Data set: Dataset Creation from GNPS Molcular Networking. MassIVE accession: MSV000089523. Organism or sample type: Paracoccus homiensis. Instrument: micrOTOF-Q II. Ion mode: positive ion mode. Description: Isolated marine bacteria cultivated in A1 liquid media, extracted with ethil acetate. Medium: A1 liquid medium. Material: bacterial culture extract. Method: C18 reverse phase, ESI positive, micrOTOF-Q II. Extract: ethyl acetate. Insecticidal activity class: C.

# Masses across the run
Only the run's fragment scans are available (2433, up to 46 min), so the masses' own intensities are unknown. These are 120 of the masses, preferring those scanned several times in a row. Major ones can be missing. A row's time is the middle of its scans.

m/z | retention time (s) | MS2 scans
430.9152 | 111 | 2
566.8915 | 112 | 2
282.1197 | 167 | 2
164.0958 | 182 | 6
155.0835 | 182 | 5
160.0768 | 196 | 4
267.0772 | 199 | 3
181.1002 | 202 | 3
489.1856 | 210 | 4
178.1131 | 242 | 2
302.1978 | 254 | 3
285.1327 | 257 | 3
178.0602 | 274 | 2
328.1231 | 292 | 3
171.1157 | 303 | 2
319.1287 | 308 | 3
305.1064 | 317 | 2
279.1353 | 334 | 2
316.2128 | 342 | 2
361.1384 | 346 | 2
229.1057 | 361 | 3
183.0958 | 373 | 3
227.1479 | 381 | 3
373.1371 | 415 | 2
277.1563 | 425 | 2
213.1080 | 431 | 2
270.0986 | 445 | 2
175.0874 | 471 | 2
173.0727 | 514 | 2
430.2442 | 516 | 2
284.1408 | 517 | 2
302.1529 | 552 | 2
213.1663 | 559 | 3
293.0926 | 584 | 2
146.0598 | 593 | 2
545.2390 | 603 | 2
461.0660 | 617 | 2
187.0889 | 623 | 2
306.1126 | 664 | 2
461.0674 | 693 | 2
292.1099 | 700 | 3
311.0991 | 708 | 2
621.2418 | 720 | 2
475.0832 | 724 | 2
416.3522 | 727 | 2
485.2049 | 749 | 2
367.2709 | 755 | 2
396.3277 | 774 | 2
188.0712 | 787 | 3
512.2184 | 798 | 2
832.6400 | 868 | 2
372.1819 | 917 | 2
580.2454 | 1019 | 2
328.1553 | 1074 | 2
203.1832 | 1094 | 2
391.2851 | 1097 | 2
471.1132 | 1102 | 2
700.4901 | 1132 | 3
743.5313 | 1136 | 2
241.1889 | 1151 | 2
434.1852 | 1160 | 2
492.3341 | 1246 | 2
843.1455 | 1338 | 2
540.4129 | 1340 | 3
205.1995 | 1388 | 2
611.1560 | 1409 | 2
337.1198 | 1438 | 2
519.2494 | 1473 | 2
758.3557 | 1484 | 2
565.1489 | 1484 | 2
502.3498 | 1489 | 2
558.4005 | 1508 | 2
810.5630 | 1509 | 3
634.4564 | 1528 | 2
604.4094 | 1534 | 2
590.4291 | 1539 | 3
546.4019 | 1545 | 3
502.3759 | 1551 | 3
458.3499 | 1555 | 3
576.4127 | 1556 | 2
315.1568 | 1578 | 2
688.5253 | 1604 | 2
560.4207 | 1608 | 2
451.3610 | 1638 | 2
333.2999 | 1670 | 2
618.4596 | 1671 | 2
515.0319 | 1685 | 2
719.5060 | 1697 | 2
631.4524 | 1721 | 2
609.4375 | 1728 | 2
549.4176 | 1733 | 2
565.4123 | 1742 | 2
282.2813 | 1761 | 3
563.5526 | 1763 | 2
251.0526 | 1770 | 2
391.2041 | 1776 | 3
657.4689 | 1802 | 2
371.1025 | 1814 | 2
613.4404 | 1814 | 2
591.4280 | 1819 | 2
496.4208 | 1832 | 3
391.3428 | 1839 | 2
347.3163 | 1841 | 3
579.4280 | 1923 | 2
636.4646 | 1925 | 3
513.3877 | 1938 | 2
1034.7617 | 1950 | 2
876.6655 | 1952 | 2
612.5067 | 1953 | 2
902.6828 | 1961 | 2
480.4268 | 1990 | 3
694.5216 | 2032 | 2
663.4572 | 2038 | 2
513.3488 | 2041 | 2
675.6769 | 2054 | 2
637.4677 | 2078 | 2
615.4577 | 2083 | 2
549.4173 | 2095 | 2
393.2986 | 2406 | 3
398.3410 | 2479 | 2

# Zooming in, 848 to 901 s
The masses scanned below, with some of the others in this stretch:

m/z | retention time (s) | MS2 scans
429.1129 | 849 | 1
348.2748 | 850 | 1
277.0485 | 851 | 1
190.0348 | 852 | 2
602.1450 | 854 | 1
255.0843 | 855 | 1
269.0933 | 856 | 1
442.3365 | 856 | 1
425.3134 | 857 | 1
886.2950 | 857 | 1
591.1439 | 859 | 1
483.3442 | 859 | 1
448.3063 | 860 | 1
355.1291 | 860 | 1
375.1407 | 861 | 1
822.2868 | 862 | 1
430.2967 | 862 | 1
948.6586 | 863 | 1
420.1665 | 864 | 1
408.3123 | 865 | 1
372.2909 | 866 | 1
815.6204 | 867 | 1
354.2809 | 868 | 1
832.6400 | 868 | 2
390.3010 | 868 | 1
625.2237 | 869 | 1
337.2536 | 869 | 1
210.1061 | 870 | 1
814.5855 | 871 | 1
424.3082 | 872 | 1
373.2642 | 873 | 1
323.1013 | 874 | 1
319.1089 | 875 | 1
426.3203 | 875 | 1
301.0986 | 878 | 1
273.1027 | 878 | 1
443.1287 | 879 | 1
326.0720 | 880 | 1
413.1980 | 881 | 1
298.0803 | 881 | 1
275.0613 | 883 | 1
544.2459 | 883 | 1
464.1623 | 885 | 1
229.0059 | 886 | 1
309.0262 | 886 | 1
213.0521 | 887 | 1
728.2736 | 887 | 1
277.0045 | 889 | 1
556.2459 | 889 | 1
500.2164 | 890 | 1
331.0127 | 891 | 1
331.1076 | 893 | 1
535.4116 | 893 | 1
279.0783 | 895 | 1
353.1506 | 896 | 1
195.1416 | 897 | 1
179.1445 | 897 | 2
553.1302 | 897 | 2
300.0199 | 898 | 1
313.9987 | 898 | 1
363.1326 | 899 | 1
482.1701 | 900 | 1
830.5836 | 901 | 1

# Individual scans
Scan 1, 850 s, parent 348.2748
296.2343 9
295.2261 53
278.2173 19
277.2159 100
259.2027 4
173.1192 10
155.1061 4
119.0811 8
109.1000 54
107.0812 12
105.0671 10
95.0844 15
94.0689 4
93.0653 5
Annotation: C18H38NO5+; most likely C18H34O5 as [M+NH4]+. No structure assigned.
Fragment ions: m/z 95.0844 C7H11+; m/z 109.1000 C8H13+; m/z 155.1061 C9H15O2+; m/z 259.2027 C18H27O+; m/z 277.2159 C18H29O2+; m/z 295.2261 C18H31O3+ loss of 2 H2O + NH3

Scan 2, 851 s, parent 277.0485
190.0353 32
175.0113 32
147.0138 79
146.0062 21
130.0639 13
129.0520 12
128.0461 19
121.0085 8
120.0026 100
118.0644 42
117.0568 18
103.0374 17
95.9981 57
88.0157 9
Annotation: By mass alone: 130.0639 C9H8N+, 118.0644 C8H8N+, 103.0374 C4H7O3+.

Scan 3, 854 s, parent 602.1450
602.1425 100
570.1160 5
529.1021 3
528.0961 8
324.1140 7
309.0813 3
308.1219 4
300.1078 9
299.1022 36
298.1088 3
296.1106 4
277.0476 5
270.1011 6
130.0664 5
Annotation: Mass differences fit CH4O to 570.1160.

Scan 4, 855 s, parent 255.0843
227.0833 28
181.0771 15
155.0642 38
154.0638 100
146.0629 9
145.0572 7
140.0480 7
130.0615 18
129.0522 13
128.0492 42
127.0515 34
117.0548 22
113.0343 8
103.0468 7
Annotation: By mass alone: 128.0492 C9H6N+, 117.0548 C5H9O3+.

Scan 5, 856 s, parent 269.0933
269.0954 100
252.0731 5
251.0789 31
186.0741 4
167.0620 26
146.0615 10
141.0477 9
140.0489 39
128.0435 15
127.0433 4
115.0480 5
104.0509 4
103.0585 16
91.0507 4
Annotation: Mass differences fit C5H7NO3 to 140.0489.

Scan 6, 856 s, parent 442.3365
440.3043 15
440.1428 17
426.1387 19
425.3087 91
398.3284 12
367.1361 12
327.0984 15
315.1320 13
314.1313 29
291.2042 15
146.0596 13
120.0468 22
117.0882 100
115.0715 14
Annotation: Mass differences fit NH3 to 425.3087.

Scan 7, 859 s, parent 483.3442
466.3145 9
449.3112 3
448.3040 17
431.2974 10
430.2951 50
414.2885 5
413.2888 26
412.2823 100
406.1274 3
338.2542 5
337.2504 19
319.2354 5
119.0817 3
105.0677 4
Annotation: [M+NH4]+ of C26H43NO6: glycocholic acid, CC(CCC(=O)NCC(=O)O)C1CCC2C3C(O)CC4CC(O)CCC4(C)C3CC(O)C12C, or an isomer much like it.
Fragment ions: m/z 319.2354 C19H31N2O2+; m/z 337.2504 C24H33O+; m/z 412.2823 C26H38NO3+; m/z 413.2888 C23H41O6+ loss of C3H6N2; m/z 430.2951 C26H40NO4+ loss of 2 H2O + NH3; m/z 448.3040 C26H42NO5+ loss of H2O + NH3; m/z 466.3145 C26H44NO6+ loss of NH3
Ranked candidates for C26H43NO6 [M+NH4]+: 36% glycocholic acid, CC(CCC(=O)NCC(=O)O)C1CCC2C3C(O)CC4CC(O)CCC4(C)C3CC(O)C12C; 15% CC(CCC(=O)NCC(=O)O)C1CCC2C3(O)CCC4CC(O)CCC4(C)C3CC(O)C12C; 13% glycohyocholic acid, CC(CCC(=O)NCC(=O)O)C1CCC2C3C(O)C(O)C4CC(O)CCC4(C)C3CCC12C; 12% CC(CCC(=O)NCC(=O)O)C1CCC2C3CC(O)C4CC(O)CCC4(C)C3CC(O)C12C; 24% other

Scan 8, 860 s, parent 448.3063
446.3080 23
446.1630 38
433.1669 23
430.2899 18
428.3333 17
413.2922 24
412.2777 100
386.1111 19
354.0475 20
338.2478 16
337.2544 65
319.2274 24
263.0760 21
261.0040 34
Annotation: Comes out with scan 7, and together they fit one molecule, C26H43NO6, as [M+NH4]+ there and [M+H-H2O]+ here. The ion is then C26H42NO5+.

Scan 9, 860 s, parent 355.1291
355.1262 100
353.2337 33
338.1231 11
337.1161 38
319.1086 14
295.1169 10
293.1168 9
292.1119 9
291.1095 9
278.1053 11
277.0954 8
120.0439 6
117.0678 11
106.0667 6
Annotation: Mass differences fit H2O to 337.1161, CH2O2 + H2O to 291.1095.

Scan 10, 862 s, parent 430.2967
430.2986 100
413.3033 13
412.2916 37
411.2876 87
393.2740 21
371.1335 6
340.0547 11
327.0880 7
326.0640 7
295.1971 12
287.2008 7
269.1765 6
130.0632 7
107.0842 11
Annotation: Tentative composition C24H41NNaO4+. Another ion of the same compound would help confirm this.

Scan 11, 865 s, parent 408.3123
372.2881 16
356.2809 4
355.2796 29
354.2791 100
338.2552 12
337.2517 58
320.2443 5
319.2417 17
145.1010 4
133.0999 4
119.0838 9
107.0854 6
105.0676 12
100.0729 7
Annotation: The ion is C24H42NO4+. Class: Steroids and steroid derivatives.
Fragment ions: m/z 107.0854 C8H11+; m/z 133.0999 C10H13+; m/z 145.1010 C11H13+; m/z 319.2417 C24H31+; m/z 337.2517 C24H33O+; m/z 354.2791 C24H36NO+ loss of 3 H2O; m/z 372.2881 C24H38NO2+ loss of 2 H2O

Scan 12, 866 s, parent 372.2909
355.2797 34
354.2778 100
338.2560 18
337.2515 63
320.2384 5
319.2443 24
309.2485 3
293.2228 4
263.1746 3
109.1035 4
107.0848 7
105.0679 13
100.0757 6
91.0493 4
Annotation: The ion is C24H38NO2+. Class: Steroids and steroid derivatives.
Fragment ions: m/z 100.0757 C5H10NO+; m/z 107.0848 C8H11+; m/z 337.2515 C24H33O+ loss of H2O + NH3; m/z 354.2778 C24H36NO+ loss of H2O
Ranked candidates: 24% CC(CCC(N)=O)C1CCC2C3C(O)CC4CC(O)CCC4(C)C3CC(O)C12C as [M+H-2H2O]+; 20% CC(CCC(N)=O)C1CCC2=C3CCC4CC(O)CCC4(C)C3CC(O)C21C as [M+H-H2O]+; 7% CC(CCC(N)=O)C1CCC2C3C(=O)CC4CC(O)CCC4(C)C3CCC12C as [M+H-H2O]+; 49% other

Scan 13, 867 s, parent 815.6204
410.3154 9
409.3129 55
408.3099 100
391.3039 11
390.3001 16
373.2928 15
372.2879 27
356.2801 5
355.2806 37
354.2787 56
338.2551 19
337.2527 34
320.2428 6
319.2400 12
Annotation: The ion is C48H83N2O8+.
Fragment ions: m/z 319.2400 C24H31+; m/z 320.2428 C16H34NO5+; m/z 337.2527 C24H33O+; m/z 338.2551 C19H34N2O3+•; m/z 354.2787 C24H36NO+; m/z 355.2806 C21H39O4+; m/z 372.2879 C24H38NO2+; m/z 373.2928 C21H41O5+; m/z 390.3001 C24H40NO3+; m/z 391.3039 C21H43O6+; m/z 408.3099 C24H42NO4+; m/z 409.3129 C21H45O7+

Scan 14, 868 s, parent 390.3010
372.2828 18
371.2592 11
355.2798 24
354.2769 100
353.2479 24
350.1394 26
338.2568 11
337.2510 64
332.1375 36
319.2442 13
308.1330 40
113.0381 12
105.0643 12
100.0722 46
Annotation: The ion is C24H40NO3+. Much of the strong signal is not assigned to this ion.

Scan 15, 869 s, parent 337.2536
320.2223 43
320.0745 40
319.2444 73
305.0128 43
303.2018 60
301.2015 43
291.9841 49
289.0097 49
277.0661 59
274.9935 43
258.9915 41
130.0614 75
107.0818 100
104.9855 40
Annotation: Tentative composition C24H33O+. Possibly formed in the source. Much of the strong signal is not assigned to this ion.

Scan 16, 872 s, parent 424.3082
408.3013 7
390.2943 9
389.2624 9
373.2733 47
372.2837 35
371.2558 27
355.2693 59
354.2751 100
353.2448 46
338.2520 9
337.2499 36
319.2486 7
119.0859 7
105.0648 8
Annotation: The ion is C24H42NO5+. Class: Steroids and steroid derivatives.
Fragment ions: m/z 119.0859 C9H11+; m/z 353.2448 C24H33O2+; m/z 371.2558 C24H35O3+ loss of 2 H2O + NH3

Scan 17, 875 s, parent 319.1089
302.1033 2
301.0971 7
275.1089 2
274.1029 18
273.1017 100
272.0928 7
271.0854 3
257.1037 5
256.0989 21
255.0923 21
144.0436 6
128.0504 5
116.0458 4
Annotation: C19H15N2O3+; most likely C19H14N2O3 as [M+H]+. No structure assigned.
Fragment ions: m/z 144.0436 C9H6NO+; m/z 256.0989 C18H12N2+•; m/z 273.1017 C18H13N2O+ loss of CH2O2; m/z 301.0971 C19H13N2O2+ loss of H2O

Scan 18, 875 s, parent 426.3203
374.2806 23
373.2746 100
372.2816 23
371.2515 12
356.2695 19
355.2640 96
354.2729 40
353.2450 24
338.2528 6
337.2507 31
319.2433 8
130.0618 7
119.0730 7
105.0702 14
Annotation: Tentative composition C24H44NO5+. This scan alone may not settle the call.

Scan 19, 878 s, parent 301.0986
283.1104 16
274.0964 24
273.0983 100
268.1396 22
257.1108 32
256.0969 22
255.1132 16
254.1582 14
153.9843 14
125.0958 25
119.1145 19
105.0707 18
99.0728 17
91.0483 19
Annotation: Tentative composition C19H13N2O2+. Another ion of the same compound would help confirm this. Much of the strong signal is not assigned to this ion.

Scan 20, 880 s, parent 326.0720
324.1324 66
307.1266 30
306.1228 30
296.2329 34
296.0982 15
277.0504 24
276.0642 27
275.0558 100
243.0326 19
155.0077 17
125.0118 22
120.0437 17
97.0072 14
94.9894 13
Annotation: Unassigned.

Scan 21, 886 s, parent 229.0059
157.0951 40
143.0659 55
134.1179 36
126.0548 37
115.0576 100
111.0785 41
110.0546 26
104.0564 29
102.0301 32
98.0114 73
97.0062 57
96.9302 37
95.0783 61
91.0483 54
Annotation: Not annotated.

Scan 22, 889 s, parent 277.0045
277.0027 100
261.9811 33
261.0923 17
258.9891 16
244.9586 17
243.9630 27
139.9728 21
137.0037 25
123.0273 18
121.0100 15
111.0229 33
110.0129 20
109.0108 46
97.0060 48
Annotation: Unassigned.

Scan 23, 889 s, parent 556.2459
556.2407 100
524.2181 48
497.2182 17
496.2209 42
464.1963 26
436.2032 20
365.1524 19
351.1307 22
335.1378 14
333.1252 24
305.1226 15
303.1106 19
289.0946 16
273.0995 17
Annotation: Mass differences fit CH4O to 524.2181, C2H4O2 to 496.2209.

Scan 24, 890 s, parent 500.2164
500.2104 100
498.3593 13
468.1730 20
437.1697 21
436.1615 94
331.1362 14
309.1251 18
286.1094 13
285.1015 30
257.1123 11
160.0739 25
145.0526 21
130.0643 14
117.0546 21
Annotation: By mass alone: 130.0643 C9H8N+, 117.0546 C5H9O3+.

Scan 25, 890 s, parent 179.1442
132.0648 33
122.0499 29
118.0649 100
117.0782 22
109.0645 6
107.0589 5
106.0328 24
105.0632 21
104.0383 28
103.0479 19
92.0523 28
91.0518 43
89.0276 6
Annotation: No annotation.

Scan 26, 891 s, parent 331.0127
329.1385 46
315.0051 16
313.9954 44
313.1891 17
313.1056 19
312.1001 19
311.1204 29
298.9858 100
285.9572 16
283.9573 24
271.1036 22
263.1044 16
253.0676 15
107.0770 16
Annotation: Mass differences fit CH4O to 298.9858.

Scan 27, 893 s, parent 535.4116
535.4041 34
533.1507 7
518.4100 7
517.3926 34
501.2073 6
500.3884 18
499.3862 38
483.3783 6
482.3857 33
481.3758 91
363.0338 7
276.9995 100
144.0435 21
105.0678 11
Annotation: C31H55N2O5+; most likely C31H54N2O5 as [M+H]+. No structure assigned.
Fragment ions: m/z 144.0435 C9H6NO+; m/z 481.3758 C31H49N2O2+ loss of 3 H2O; m/z 482.3857 C31H50N2O2+•; m/z 499.3862 C31H51N2O3+ loss of 2 H2O; m/z 535.4041 C31H55N2O5+ (precursor)

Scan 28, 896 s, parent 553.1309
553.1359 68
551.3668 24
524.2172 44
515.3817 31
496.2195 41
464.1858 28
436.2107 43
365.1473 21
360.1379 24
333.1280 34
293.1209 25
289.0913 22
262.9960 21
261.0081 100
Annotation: Not annotated.

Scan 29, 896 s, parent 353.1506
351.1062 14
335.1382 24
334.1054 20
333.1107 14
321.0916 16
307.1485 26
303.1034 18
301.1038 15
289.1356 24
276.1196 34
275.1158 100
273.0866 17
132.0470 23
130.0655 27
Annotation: C20H21N2O4+; most likely C20H20N2O4 as [M+H]+. No structure assigned.

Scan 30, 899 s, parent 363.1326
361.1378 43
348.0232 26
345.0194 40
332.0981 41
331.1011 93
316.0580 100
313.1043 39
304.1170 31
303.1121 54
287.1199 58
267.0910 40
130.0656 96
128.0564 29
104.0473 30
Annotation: By mass alone: 130.0656 C9H8N+. Commonly read as 130.0656 (indole methylene), though other structures fit.

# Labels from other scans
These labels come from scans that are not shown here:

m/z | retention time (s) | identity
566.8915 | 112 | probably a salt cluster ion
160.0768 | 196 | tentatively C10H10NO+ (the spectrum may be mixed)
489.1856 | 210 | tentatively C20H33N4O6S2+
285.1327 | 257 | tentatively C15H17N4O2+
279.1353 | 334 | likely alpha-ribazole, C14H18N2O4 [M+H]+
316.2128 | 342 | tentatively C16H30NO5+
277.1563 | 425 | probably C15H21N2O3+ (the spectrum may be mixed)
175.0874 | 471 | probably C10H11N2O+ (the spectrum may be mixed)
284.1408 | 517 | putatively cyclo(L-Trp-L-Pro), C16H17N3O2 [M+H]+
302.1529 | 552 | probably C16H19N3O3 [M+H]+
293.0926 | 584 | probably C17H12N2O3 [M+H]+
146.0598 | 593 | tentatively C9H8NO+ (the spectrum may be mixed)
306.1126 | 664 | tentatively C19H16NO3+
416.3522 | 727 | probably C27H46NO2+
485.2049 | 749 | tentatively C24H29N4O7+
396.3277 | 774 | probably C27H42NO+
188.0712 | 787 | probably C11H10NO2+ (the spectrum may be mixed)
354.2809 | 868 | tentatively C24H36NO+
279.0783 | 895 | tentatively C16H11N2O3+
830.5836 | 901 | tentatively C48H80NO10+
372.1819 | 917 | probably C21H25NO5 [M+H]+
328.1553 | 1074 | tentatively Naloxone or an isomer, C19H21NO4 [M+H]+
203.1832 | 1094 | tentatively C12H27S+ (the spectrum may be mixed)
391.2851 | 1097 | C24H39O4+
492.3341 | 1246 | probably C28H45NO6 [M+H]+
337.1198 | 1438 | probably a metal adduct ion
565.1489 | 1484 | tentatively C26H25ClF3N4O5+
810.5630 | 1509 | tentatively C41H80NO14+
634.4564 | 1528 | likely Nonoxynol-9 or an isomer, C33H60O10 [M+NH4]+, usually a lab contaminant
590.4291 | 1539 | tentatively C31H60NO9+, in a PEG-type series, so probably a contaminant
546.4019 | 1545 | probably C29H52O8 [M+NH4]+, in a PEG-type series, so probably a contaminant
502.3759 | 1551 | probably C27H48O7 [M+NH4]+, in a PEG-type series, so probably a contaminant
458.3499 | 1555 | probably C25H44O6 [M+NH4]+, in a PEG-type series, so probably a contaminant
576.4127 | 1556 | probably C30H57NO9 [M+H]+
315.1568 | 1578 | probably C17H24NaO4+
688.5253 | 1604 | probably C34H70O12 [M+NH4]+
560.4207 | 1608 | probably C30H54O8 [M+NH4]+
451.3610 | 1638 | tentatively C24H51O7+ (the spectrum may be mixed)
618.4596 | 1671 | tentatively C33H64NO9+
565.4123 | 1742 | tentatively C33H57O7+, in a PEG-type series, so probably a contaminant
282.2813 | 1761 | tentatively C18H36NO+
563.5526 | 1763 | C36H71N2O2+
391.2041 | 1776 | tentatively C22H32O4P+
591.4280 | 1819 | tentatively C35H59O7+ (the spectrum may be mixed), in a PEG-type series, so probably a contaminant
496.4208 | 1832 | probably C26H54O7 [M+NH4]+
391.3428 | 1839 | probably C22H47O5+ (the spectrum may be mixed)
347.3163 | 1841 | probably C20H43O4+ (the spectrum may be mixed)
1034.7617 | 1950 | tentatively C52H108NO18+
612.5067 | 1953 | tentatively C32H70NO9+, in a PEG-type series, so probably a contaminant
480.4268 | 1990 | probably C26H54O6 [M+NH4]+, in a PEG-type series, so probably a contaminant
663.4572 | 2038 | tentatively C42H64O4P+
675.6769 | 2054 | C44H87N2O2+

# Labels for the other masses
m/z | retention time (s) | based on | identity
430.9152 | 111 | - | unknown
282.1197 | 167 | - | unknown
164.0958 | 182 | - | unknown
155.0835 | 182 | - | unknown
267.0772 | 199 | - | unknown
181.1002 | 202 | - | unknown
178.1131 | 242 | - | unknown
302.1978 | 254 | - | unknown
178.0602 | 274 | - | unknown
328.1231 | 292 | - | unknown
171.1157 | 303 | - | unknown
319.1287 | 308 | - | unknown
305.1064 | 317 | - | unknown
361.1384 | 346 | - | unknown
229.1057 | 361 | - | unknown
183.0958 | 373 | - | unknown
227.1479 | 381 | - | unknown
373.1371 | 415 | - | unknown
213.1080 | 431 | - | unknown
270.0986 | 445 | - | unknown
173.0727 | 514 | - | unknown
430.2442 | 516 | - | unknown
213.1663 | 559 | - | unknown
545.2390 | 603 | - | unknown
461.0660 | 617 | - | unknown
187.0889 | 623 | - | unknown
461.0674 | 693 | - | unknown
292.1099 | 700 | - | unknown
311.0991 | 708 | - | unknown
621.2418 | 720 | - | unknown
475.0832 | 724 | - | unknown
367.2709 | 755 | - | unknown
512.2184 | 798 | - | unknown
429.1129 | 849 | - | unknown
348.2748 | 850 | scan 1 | probably C18H34O5 [M+NH4]+
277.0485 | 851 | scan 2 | unknown
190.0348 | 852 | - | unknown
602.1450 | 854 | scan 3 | unknown
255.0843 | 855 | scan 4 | unknown
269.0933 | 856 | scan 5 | unknown
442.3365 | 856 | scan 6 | unknown
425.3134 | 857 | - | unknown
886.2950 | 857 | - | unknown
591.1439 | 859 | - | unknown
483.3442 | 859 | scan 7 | glycocholic acid or an isomer, C26H43NO6 [M+NH4]+
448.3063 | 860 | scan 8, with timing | probably [M+H-H2O]+ of the molecule that gives 483.3442 (glycocholic acid or an isomer)
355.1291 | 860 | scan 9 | unknown
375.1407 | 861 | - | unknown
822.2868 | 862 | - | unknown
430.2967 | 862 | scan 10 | tentatively C24H41NNaO4+
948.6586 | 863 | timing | probably [2M+NH4]+ of the molecule that gives 483.3442 (glycocholic acid or an isomer)
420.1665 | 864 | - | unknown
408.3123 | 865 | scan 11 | C24H42NO4+
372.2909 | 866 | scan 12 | C24H38NO2+
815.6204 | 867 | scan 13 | C48H83N2O8+
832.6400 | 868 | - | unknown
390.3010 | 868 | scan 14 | probably C24H40NO3+ (the spectrum may be mixed)
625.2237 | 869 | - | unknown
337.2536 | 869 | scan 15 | tentatively C24H33O+ (the spectrum may be mixed)
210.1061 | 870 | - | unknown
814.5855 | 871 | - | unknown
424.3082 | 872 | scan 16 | C24H42NO5+
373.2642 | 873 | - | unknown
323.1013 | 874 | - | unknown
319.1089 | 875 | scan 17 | probably C19H14N2O3 [M+H]+
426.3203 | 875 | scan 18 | tentatively C24H44NO5+
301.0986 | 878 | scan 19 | tentatively C19H13N2O2+ (the spectrum may be mixed)
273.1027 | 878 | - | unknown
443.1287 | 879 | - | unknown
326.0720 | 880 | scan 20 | unknown
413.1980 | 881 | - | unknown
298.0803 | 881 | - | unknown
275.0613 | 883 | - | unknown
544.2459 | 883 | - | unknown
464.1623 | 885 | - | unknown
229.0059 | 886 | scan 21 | unknown
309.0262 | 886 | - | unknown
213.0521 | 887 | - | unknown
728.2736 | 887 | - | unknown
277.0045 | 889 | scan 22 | unknown
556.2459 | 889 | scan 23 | unknown
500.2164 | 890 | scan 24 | unknown
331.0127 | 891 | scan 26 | unknown
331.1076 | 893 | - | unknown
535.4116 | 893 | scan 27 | probably C31H54N2O5 [M+H]+
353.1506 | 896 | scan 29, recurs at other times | probably C20H20N2O4 [M+H]+ (perhaps background, or a peak's tail)
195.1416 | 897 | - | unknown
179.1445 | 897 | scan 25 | unknown
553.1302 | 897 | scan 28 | unknown
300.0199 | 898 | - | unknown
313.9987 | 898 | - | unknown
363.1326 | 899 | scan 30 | unknown
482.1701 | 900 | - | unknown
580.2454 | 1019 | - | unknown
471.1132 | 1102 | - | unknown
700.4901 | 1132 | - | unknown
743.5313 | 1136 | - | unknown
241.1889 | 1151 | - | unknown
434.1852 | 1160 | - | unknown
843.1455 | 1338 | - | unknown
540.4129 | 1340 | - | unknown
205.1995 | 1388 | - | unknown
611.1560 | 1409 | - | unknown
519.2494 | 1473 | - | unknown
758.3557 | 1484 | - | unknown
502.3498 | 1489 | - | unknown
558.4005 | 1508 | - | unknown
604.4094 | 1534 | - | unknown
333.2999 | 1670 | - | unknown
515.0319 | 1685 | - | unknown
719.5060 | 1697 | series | probably an ethoxylated polymer, one of a series with steps of C2H4O
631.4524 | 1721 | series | probably an ethoxylated polymer, one of a series with steps of C2H4O
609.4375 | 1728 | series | probably an ethoxylated polymer, one of a series with steps of C2H4O
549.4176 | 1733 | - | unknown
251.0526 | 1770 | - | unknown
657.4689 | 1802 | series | probably an ethoxylated polymer, one of a series with steps of C2H4O
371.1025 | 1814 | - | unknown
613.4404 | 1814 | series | probably an ethoxylated polymer, one of a series with steps of C2H4O
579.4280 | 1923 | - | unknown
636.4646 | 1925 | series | probably an ethoxylated polymer, one of a series with steps of C2H4O
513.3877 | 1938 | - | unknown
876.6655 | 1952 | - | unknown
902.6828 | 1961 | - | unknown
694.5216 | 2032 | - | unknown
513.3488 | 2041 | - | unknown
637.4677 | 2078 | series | probably an ethoxylated polymer, one of a series with steps of C2H4O
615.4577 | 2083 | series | probably an ethoxylated polymer, one of a series with steps of C2H4O
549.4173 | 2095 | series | probably an ethoxylated polymer, one of a series with steps of C2H4O
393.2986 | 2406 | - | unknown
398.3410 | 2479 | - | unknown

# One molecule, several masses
- At 859 s, 3 masses probably come from one molecule, glycocholic acid or an isomer (C26H43NO6): 483.3442 [M+NH4]+, 448.3063 [M+H-H2O]+ and 948.6586 [2M+NH4]+.